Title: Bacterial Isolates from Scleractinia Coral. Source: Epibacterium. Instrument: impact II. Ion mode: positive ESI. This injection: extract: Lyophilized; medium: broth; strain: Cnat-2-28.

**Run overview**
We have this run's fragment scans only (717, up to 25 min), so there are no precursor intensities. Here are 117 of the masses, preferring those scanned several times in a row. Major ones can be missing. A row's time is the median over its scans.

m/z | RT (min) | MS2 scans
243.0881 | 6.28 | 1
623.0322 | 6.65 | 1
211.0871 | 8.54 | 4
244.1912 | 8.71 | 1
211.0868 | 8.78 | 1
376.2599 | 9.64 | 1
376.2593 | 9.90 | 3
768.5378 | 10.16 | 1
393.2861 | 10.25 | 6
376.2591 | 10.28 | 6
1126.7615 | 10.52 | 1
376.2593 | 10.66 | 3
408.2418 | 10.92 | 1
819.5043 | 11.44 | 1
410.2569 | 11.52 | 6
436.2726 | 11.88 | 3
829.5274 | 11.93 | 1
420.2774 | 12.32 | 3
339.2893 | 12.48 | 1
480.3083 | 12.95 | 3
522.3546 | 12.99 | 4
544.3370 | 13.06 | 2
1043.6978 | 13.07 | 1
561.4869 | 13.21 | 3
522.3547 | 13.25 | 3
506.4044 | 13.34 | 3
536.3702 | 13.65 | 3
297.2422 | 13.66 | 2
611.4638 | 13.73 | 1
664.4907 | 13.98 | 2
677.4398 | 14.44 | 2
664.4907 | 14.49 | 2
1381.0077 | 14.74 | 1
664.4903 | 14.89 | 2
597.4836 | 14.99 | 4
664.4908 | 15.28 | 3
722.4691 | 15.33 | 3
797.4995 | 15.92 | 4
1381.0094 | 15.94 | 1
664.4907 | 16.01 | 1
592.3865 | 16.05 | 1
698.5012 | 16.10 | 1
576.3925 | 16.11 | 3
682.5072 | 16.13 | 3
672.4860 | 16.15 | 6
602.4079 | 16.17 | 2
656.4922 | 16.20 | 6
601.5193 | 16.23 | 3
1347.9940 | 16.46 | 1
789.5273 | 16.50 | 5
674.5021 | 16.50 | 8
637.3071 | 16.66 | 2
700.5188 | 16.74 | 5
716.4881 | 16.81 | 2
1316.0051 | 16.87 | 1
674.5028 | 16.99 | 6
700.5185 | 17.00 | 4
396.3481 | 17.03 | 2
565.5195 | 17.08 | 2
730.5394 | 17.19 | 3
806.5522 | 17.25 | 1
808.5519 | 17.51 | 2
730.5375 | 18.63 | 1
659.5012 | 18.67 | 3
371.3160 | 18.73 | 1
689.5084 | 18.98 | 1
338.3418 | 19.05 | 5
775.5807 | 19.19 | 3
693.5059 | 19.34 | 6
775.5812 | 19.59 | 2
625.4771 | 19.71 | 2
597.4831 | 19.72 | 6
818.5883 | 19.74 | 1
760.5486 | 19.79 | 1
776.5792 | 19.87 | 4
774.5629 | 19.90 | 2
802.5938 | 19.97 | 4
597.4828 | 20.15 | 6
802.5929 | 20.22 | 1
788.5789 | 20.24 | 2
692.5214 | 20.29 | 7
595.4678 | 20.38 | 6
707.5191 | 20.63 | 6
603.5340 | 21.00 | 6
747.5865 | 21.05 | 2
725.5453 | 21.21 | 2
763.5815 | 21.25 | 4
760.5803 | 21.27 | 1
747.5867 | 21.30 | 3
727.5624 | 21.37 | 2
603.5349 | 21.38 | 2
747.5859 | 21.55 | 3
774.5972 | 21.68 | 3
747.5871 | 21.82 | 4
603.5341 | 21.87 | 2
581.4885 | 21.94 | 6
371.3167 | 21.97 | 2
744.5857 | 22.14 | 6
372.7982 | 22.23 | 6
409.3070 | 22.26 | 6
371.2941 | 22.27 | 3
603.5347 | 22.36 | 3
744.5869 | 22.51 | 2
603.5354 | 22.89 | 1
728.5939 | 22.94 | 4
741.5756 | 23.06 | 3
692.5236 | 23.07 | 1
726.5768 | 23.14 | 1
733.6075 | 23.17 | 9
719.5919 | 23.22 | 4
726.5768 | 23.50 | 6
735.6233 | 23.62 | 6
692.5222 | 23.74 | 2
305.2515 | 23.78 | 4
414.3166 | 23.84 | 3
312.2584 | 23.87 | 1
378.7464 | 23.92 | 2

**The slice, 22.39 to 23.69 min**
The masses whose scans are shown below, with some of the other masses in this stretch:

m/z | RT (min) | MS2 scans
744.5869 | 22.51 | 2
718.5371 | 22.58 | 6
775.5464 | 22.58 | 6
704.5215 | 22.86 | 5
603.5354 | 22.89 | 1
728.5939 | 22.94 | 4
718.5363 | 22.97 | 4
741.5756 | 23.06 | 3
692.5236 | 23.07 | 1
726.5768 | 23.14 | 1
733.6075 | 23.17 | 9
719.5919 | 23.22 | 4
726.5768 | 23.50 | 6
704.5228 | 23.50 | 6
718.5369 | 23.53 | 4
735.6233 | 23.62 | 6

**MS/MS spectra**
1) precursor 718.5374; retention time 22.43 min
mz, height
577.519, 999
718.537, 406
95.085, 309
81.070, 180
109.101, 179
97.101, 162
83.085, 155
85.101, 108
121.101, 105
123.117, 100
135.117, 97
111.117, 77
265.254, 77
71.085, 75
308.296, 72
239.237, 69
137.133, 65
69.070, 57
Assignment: PE 34:1, C39H76NO8P, [M+H]+; phosphatidylethanolamine by its class-specific fragments. Sum composition; the individual chains are not resolved.
Annotated peaks: m/z 69.070 C5H9+; m/z 71.085 C5H11+; m/z 81.070 C6H9+; m/z 83.085 C6H11+; m/z 85.101 C6H13+; m/z 95.085 C7H11+; m/z 97.101 C7H13+; m/z 109.101 C8H13+; m/z 111.117 C8H15+; m/z 121.101 C9H13+; m/z 123.117 C9H15+; m/z 135.117 C10H15+; m/z 137.133 C10H17+; m/z 239.237 C16H31O+; m/z 265.254 C18H33O+; m/z 308.296 C20H38NO+; m/z 577.519 C37H69O4+ (C2H8NO4P lost); m/z 718.537 precursor

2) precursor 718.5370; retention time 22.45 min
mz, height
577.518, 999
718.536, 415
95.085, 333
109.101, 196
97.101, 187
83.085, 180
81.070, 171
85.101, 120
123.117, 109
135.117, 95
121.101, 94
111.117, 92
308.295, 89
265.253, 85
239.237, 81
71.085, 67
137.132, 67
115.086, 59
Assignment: [M+H]+ of PE 34:1, C39H76NO8P (rule-based lipid annotation).
Annotated peaks: m/z 71.085 C5H11+; m/z 81.070 C6H9+; m/z 83.085 C6H11+; m/z 85.101 C6H13+; m/z 95.085 C7H11+; m/z 97.101 C7H13+; m/z 109.101 C8H13+; m/z 111.117 C8H15+; m/z 121.101 C9H13+; m/z 123.117 C9H15+; m/z 135.117 C10H15+; m/z 137.132 C10H17+; m/z 239.237 C16H31O+; m/z 265.253 C18H33O+; m/z 308.295 C20H38NO+; m/z 577.518 C37H69O4+ (C2H8NO4P lost); m/z 718.536 precursor

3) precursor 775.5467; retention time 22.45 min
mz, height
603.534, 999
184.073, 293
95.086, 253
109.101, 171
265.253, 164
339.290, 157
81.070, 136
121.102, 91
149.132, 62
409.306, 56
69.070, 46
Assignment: Ion formula probably C42H80O10P+.
Annotated peaks: m/z 69.070 C5H9+; m/z 81.070 C6H9+; m/z 95.086 C7H11+; m/z 109.101 C8H13+; m/z 121.102 C9H13+; m/z 149.132 C11H17+; m/z 265.253 C18H33O+; m/z 339.290 C21H39O3+; m/z 409.306 C21H46O5P+; m/z 603.534 C39H71O4+ (C3H9O6P lost)

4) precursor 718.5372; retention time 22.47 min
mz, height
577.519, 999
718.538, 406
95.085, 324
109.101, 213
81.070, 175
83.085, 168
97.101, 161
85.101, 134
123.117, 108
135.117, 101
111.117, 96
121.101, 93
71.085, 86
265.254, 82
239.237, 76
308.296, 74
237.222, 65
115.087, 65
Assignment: [M+H]+ of PE 34:1, C39H76NO8P (rule-based lipid annotation).
Annotated peaks: m/z 71.085 C5H11+; m/z 81.070 C6H9+; m/z 83.085 C6H11+; m/z 85.101 C6H13+; m/z 95.085 C7H11+; m/z 97.101 C7H13+; m/z 109.101 C8H13+; m/z 111.117 C8H15+; m/z 121.101 C9H13+; m/z 123.117 C9H15+; m/z 135.117 C10H15+; m/z 237.222 C16H29O+; m/z 239.237 C16H31O+; m/z 265.254 C18H33O+; m/z 308.296 C20H38NO+; m/z 577.519 C37H69O4+ (C2H8NO4P lost); m/z 718.538 precursor

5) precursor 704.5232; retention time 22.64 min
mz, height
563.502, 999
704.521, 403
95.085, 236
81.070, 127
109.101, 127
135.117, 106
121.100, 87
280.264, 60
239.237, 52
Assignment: Fragments are those of a phosphatidylethanolamine. Mass fits PE 33:1, C38H74NO8P, as [M+H]+. Sum composition; the individual chains are not resolved.
Annotated peaks: m/z 81.070 C6H9+; m/z 95.085 C7H11+; m/z 109.101 C8H13+; m/z 121.100 C9H13+; m/z 135.117 C10H15+; m/z 239.237 C16H31O+; m/z 280.264 C18H34NO+; m/z 563.502 C36H67O4+ (C2H8NO4P lost); m/z 704.521 precursor

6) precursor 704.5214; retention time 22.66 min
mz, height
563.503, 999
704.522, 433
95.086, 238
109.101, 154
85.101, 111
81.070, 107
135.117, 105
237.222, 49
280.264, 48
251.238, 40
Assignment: [M+H]+ of PE 33:1, C38H74NO8P (rule-based lipid annotation).
Annotated peaks: m/z 81.070 C6H9+; m/z 85.101 C6H13+; m/z 95.086 C7H11+; m/z 109.101 C8H13+; m/z 135.117 C10H15+; m/z 237.222 C16H29O+; m/z 251.238 C17H31O+; m/z 280.264 C18H34NO+; m/z 563.503 C36H67O4+ (C2H8NO4P lost); m/z 704.522 precursor

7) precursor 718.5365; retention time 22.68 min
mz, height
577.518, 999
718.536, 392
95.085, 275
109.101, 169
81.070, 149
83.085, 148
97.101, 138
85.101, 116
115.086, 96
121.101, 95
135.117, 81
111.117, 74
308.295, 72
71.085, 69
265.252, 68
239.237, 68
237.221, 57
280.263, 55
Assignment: phosphatidylethanolamine; PE 34:1; C39H76NO8P; [M+H]+.
Annotated peaks: m/z 71.085 C5H11+; m/z 81.070 C6H9+; m/z 83.085 C6H11+; m/z 85.101 C6H13+; m/z 95.085 C7H11+; m/z 97.101 C7H13+; m/z 109.101 C8H13+; m/z 111.117 C8H15+; m/z 121.101 C9H13+; m/z 135.117 C10H15+; m/z 237.221 C16H29O+; m/z 239.237 C16H31O+; m/z 265.252 C18H33O+; m/z 280.263 C18H34NO+; m/z 308.295 C20H38NO+; m/z 577.518 C37H69O4+ (C2H8NO4P lost); m/z 718.536 precursor

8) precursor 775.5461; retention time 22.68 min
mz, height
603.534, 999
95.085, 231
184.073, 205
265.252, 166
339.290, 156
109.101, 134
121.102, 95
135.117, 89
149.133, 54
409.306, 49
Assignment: Ion formula probably C42H80O10P+.
Annotated peaks: m/z 95.085 C7H11+; m/z 109.101 C8H13+; m/z 121.102 C9H13+; m/z 135.117 C10H15+; m/z 149.133 C11H17+; m/z 265.252 C18H33O+; m/z 339.290 C21H39O3+; m/z 409.306 C21H46O5P+; m/z 603.534 C39H71O4+ (C3H9O6P lost)

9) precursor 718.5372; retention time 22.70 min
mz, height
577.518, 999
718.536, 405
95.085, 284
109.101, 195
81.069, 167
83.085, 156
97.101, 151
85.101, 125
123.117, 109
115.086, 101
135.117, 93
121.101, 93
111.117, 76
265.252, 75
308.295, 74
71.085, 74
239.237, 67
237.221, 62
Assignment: [M+H]+ of PE 34:1, C39H76NO8P (rule-based lipid annotation).
Annotated peaks: m/z 71.085 C5H11+; m/z 81.069 C6H9+; m/z 83.085 C6H11+; m/z 85.101 C6H13+; m/z 95.085 C7H11+; m/z 97.101 C7H13+; m/z 109.101 C8H13+; m/z 111.117 C8H15+; m/z 121.101 C9H13+; m/z 123.117 C9H15+; m/z 135.117 C10H15+; m/z 237.221 C16H29O+; m/z 239.237 C16H31O+; m/z 265.252 C18H33O+; m/z 308.295 C20H38NO+; m/z 577.518 C37H69O4+ (C2H8NO4P lost); m/z 718.536 precursor

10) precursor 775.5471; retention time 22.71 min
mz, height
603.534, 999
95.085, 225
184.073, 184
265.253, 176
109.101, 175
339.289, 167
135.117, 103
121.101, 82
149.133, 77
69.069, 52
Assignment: Ion formula probably C42H80O10P+.
Annotated peaks: m/z 69.069 C5H9+; m/z 95.085 C7H11+; m/z 109.101 C8H13+; m/z 121.101 C9H13+; m/z 135.117 C10H15+; m/z 149.133 C11H17+; m/z 265.253 C18H33O+; m/z 339.289 C21H39O3+; m/z 603.534 C39H71O4+ (C3H9O6P lost)

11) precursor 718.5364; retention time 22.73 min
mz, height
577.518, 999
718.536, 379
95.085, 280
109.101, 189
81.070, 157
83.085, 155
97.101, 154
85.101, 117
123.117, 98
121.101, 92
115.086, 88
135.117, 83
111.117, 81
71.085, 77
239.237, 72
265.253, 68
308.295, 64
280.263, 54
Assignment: Level 3: PE 34:1 | C39H76NO8P | [M+H]+.
Annotated peaks: m/z 71.085 C5H11+; m/z 81.070 C6H9+; m/z 83.085 C6H11+; m/z 85.101 C6H13+; m/z 95.085 C7H11+; m/z 97.101 C7H13+; m/z 109.101 C8H13+; m/z 111.117 C8H15+; m/z 121.101 C9H13+; m/z 123.117 C9H15+; m/z 135.117 C10H15+; m/z 239.237 C16H31O+; m/z 265.253 C18H33O+; m/z 280.263 C18H34NO+; m/z 308.295 C20H38NO+; m/z 577.518 C37H69O4+ (C2H8NO4P lost); m/z 718.536 precursor

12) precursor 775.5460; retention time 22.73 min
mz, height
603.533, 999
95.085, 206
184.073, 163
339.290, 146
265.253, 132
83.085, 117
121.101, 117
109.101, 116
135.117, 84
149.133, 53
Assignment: Ion formula probably C42H80O10P+.
Annotated peaks: m/z 83.085 C6H11+; m/z 95.085 C7H11+; m/z 109.101 C8H13+; m/z 121.101 C9H13+; m/z 135.117 C10H15+; m/z 149.133 C11H17+; m/z 265.253 C18H33O+; m/z 339.290 C21H39O3+; m/z 603.533 C39H71O4+ (C3H9O6P lost)

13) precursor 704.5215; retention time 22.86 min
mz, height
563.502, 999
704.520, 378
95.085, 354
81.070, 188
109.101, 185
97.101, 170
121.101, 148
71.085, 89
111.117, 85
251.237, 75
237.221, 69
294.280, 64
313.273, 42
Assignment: Fragments are those of a phosphatidylethanolamine. Mass fits PE 33:1, C38H74NO8P, as [M+H]+.
Annotated peaks: m/z 71.085 C5H11+; m/z 81.070 C6H9+; m/z 95.085 C7H11+; m/z 97.101 C7H13+; m/z 109.101 C8H13+; m/z 111.117 C8H15+; m/z 121.101 C9H13+; m/z 237.221 C16H29O+; m/z 251.237 C17H31O+; m/z 294.280 C19H36NO+; m/z 313.273 C19H37O3+; m/z 563.502 C36H67O4+ (C2H8NO4P lost); m/z 704.520 precursor

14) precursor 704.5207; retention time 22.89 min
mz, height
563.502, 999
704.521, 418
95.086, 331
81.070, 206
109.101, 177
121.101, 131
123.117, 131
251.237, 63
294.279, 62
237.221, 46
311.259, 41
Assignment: [M+H]+ of PE 33:1, C38H74NO8P (rule-based lipid annotation).
Annotated peaks: m/z 81.070 C6H9+; m/z 95.086 C7H11+; m/z 109.101 C8H13+; m/z 121.101 C9H13+; m/z 123.117 C9H15+; m/z 237.221 C16H29O+; m/z 251.237 C17H31O+; m/z 294.279 C19H36NO+; m/z 311.259 C19H35O3+; m/z 563.502 C36H67O4+ (C2H8NO4P lost); m/z 704.521 precursor

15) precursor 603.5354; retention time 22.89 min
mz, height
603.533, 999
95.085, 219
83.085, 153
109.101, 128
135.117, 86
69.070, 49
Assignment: Ion formula probably C39H71O4+. Class: Glycerolipids.
Annotated peaks: m/z 69.070 C5H9+; m/z 83.085 C6H11+; m/z 95.085 C7H11+; m/z 109.101 C8H13+; m/z 135.117 C10H15+; m/z 603.533 precursor

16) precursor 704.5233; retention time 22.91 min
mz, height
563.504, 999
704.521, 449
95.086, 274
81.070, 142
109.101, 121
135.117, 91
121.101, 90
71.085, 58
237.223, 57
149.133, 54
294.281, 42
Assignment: Level 3: PE 33:1 | C38H74NO8P | [M+H]+.
Annotated peaks: m/z 71.085 C5H11+; m/z 81.070 C6H9+; m/z 95.086 C7H11+; m/z 109.101 C8H13+; m/z 121.101 C9H13+; m/z 135.117 C10H15+; m/z 149.133 C11H17+; m/z 563.504 C36H67O4+ (C2H8NO4P lost); m/z 704.521 precursor

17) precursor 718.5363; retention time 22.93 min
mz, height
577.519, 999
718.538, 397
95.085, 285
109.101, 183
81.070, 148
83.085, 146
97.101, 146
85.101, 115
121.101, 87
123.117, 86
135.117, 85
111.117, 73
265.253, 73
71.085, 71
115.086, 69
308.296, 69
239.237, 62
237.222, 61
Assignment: [M+H]+ of PE 34:1, C39H76NO8P (rule-based lipid annotation).
Annotated peaks: m/z 71.085 C5H11+; m/z 81.070 C6H9+; m/z 83.085 C6H11+; m/z 85.101 C6H13+; m/z 95.085 C7H11+; m/z 97.101 C7H13+; m/z 109.101 C8H13+; m/z 111.117 C8H15+; m/z 121.101 C9H13+; m/z 123.117 C9H15+; m/z 135.117 C10H15+; m/z 237.222 C16H29O+; m/z 239.237 C16H31O+; m/z 265.253 C18H33O+; m/z 308.296 C20H38NO+; m/z 577.519 C37H69O4+ (C2H8NO4P lost); m/z 718.538 precursor

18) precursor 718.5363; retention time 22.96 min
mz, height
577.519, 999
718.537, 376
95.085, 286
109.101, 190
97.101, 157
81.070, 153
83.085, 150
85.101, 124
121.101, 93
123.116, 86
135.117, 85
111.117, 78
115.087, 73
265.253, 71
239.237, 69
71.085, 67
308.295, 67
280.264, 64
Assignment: Level 3: PE 34:1 | C39H76NO8P | [M+H]+.
Annotated peaks: m/z 71.085 C5H11+; m/z 81.070 C6H9+; m/z 83.085 C6H11+; m/z 85.101 C6H13+; m/z 95.085 C7H11+; m/z 97.101 C7H13+; m/z 109.101 C8H13+; m/z 111.117 C8H15+; m/z 121.101 C9H13+; m/z 123.116 C9H15+; m/z 135.117 C10H15+; m/z 239.237 C16H31O+; m/z 265.253 C18H33O+; m/z 280.264 C18H34NO+; m/z 308.295 C20H38NO+; m/z 577.519 C37H69O4+ (C2H8NO4P lost); m/z 718.537 precursor

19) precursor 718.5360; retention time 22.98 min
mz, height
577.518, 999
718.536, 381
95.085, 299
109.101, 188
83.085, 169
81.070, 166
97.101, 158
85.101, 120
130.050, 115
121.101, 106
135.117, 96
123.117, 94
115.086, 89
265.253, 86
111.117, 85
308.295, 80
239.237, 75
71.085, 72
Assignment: [M+H]+ of PE 34:1, C39H76NO8P (rule-based lipid annotation).
Annotated peaks: m/z 71.085 C5H11+; m/z 81.070 C6H9+; m/z 83.085 C6H11+; m/z 85.101 C6H13+; m/z 95.085 C7H11+; m/z 97.101 C7H13+; m/z 109.101 C8H13+; m/z 111.117 C8H15+; m/z 121.101 C9H13+; m/z 123.117 C9H15+; m/z 130.050 C5H8NO3+; m/z 135.117 C10H15+; m/z 239.237 C16H31O+; m/z 265.253 C18H33O+; m/z 308.295 C20H38NO+; m/z 577.518 C37H69O4+ (C2H8NO4P lost); m/z 718.536 precursor

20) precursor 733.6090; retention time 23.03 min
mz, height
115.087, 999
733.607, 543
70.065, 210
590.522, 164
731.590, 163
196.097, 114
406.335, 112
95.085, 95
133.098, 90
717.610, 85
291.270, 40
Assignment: Low-mass fragments fit 115.087 C5H11N2O+, 95.085 C7H11+, 70.065 C4H8N+. No confident formula. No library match.

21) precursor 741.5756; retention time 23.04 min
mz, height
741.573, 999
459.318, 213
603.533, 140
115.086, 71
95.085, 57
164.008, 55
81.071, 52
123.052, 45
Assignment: Low-mass fragments fit 115.086 C5H11N2O+, 95.085 C7H11+. No confident formula. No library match.

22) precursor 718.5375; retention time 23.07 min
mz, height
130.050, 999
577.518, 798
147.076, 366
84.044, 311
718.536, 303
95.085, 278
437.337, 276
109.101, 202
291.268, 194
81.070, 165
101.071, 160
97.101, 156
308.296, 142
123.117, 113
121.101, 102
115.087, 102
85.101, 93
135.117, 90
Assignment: Level 3: PE 34:1 | C39H76NO8P | [M+H]+.
Annotated peaks: m/z 81.070 C6H9+; m/z 84.044 C4H6NO+; m/z 85.101 C6H13+; m/z 95.085 C7H11+; m/z 97.101 C7H13+; m/z 109.101 C8H13+; m/z 121.101 C9H13+; m/z 123.117 C9H15+; m/z 130.050 C5H8NO3+; m/z 135.117 C10H15+; m/z 291.268 C20H35O+; m/z 308.296 C20H38NO+; m/z 437.337 C23H50O5P+; m/z 577.518 C37H69O4+ (C2H8NO4P lost); m/z 718.536 precursor

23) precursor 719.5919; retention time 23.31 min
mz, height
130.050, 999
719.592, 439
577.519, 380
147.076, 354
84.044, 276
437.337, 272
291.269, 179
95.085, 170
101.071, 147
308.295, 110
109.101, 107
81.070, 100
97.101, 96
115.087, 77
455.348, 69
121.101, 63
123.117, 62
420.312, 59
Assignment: Ion formula probably C43H79N2O6+.
Annotated peaks: m/z 81.070 C6H9+; m/z 84.044 C4H6NO+; m/z 95.085 C7H11+; m/z 97.101 C7H13+; m/z 101.071 C4H9N2O+; m/z 109.101 C8H13+; m/z 115.087 C5H11N2O+; m/z 121.101 C9H13+; m/z 123.117 C9H15+; m/z 130.050 C5H8NO3+; m/z 147.076 C5H11N2O3+; m/z 291.269 C20H35O+; m/z 308.295 C20H38NO+; m/z 420.312 C25H42NO4+; m/z 437.337 C25H45N2O4+; m/z 455.348 C25H47N2O5+; m/z 577.519 C37H69O4+ (C6H10N2O2 lost); m/z 719.592 precursor
Possible structures for C43H78N2O6 [M+H]+ (probability): CCCCCCCCC=CCCCCCCCC(=O)OC(CCCCCCCC=CCCCCCCCC)CC(=O)NC(CCC(N)=O)C(=O)O (in silico) (0.11); CCCCCCCCC=CCCCCCCCC(=O)OC(C=CCCCCCCCC)CCCCCCCCC(=O)NC(CCC(N)=O)C(=O)O (in silico) (0.03); CCCCCCC=CCCCCCCCC(=O)OC(CCCC=CCCCCCCCC)CCCCCCCC(=O)NC(CCC(N)=O)C(=O)O (in silico) (0.03); not listed (0.83)

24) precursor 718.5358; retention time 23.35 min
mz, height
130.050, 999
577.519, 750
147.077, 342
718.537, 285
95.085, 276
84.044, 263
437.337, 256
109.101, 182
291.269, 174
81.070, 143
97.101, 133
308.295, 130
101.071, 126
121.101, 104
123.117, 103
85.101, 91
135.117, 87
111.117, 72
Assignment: Lipid: PE 34:1 (C39H76NO8P, [M+H]+).
Annotated peaks: m/z 81.070 C6H9+; m/z 84.044 C4H6NO+; m/z 85.101 C6H13+; m/z 95.085 C7H11+; m/z 97.101 C7H13+; m/z 109.101 C8H13+; m/z 111.117 C8H15+; m/z 121.101 C9H13+; m/z 123.117 C9H15+; m/z 130.050 C5H8NO3+; m/z 135.117 C10H15+; m/z 291.269 C20H35O+; m/z 308.295 C20H38NO+; m/z 437.337 C23H50O5P+; m/z 577.519 C37H69O4+ (C2H8NO4P lost); m/z 718.537 precursor

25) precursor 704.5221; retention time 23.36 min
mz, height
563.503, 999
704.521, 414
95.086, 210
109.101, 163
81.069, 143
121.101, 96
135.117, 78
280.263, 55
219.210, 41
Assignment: phosphatidylethanolamine; PE 33:1; C38H74NO8P; [M+H]+.
Annotated peaks: m/z 81.069 C6H9+; m/z 95.086 C7H11+; m/z 109.101 C8H13+; m/z 121.101 C9H13+; m/z 135.117 C10H15+; m/z 219.210 C16H27+; m/z 280.263 C18H34NO+; m/z 563.503 C36H67O4+ (C2H8NO4P lost); m/z 704.521 precursor

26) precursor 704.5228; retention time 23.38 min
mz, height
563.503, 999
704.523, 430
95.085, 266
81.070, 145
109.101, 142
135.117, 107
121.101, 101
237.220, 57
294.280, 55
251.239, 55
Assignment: PE 33:1, C38H74NO8P, [M+H]+; phosphatidylethanolamine by its class-specific fragments. Only the total of carbons and double bonds is known.
Annotated peaks: m/z 81.070 C6H9+; m/z 95.085 C7H11+; m/z 109.101 C8H13+; m/z 121.101 C9H13+; m/z 135.117 C10H15+; m/z 294.280 C19H36NO+; m/z 563.503 C36H67O4+ (C2H8NO4P lost); m/z 704.523 precursor

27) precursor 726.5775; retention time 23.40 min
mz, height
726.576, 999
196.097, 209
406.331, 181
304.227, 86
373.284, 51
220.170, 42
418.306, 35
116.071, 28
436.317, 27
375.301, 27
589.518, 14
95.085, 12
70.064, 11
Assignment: Low-mass fragments fit 116.071 C5H10NO2+, 95.085 C7H11+, 70.064 C4H8N+. Candidate ion formulas, none certain: C44H76N3O5+, score 0.12. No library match.

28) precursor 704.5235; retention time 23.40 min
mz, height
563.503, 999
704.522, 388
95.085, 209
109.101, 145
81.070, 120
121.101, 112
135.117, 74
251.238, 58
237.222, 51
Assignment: Fragments are those of a phosphatidylethanolamine. Mass fits PE 33:1, C38H74NO8P, as [M+H]+.
Annotated peaks: m/z 81.070 C6H9+; m/z 95.085 C7H11+; m/z 109.101 C8H13+; m/z 121.101 C9H13+; m/z 135.117 C10H15+; m/z 237.222 C16H29O+; m/z 251.238 C17H31O+; m/z 563.503 C36H67O4+ (C2H8NO4P lost); m/z 704.522 precursor

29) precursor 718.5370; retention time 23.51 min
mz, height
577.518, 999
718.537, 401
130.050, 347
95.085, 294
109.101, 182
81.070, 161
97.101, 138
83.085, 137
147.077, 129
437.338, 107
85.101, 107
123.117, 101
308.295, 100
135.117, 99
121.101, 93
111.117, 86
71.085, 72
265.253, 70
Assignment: Level 3: PE 34:1 | C39H76NO8P | [M+H]+.
Annotated peaks: m/z 71.085 C5H11+; m/z 81.070 C6H9+; m/z 83.085 C6H11+; m/z 85.101 C6H13+; m/z 95.085 C7H11+; m/z 97.101 C7H13+; m/z 109.101 C8H13+; m/z 111.117 C8H15+; m/z 121.101 C9H13+; m/z 123.117 C9H15+; m/z 130.050 C5H8NO3+; m/z 135.117 C10H15+; m/z 265.253 C18H33O+; m/z 308.295 C20H38NO+; m/z 437.338 C23H50O5P+; m/z 577.518 C37H69O4+ (C2H8NO4P lost); m/z 718.537 precursor

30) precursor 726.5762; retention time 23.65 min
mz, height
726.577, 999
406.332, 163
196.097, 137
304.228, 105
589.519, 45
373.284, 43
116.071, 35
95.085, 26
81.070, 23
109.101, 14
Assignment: Low-mass fragments fit 116.071 C5H10NO2+, 109.101 C8H13+, 95.085 C7H11+, 81.070 C6H9+. Candidate ion formulas, none certain: C44H76N3O5+, score 0.11. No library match.

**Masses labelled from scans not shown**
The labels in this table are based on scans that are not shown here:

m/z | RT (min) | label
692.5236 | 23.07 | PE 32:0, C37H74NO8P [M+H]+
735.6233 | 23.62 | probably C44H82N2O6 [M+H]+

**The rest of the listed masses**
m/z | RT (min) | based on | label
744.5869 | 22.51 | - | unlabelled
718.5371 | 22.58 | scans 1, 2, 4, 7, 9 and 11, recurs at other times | PE 34:1, C39H76NO8P [M+H]+ (perhaps background, or a peak's tail)
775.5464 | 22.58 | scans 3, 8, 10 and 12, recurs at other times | tentatively C42H80O10P+ (perhaps background, or a peak's tail)
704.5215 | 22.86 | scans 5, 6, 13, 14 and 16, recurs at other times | PE 33:1, C38H74NO8P [M+H]+ (perhaps background, or a peak's tail)
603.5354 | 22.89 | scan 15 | tentatively C39H71O4+
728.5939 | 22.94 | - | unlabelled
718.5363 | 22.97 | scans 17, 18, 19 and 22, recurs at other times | PE 34:1, C39H76NO8P [M+H]+ (perhaps background, or a peak's tail)
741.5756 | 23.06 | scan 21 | unlabelled
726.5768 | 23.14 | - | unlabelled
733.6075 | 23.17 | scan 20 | unlabelled
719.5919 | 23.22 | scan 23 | tentatively C43H79N2O6+
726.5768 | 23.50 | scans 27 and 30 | unlabelled
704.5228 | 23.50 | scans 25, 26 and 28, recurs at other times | PE 33:1, C38H74NO8P [M+H]+ (perhaps background, or a peak's tail)
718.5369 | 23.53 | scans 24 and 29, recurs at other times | PE 34:1, C39H76NO8P [M+H]+ (perhaps background, or a peak's tail)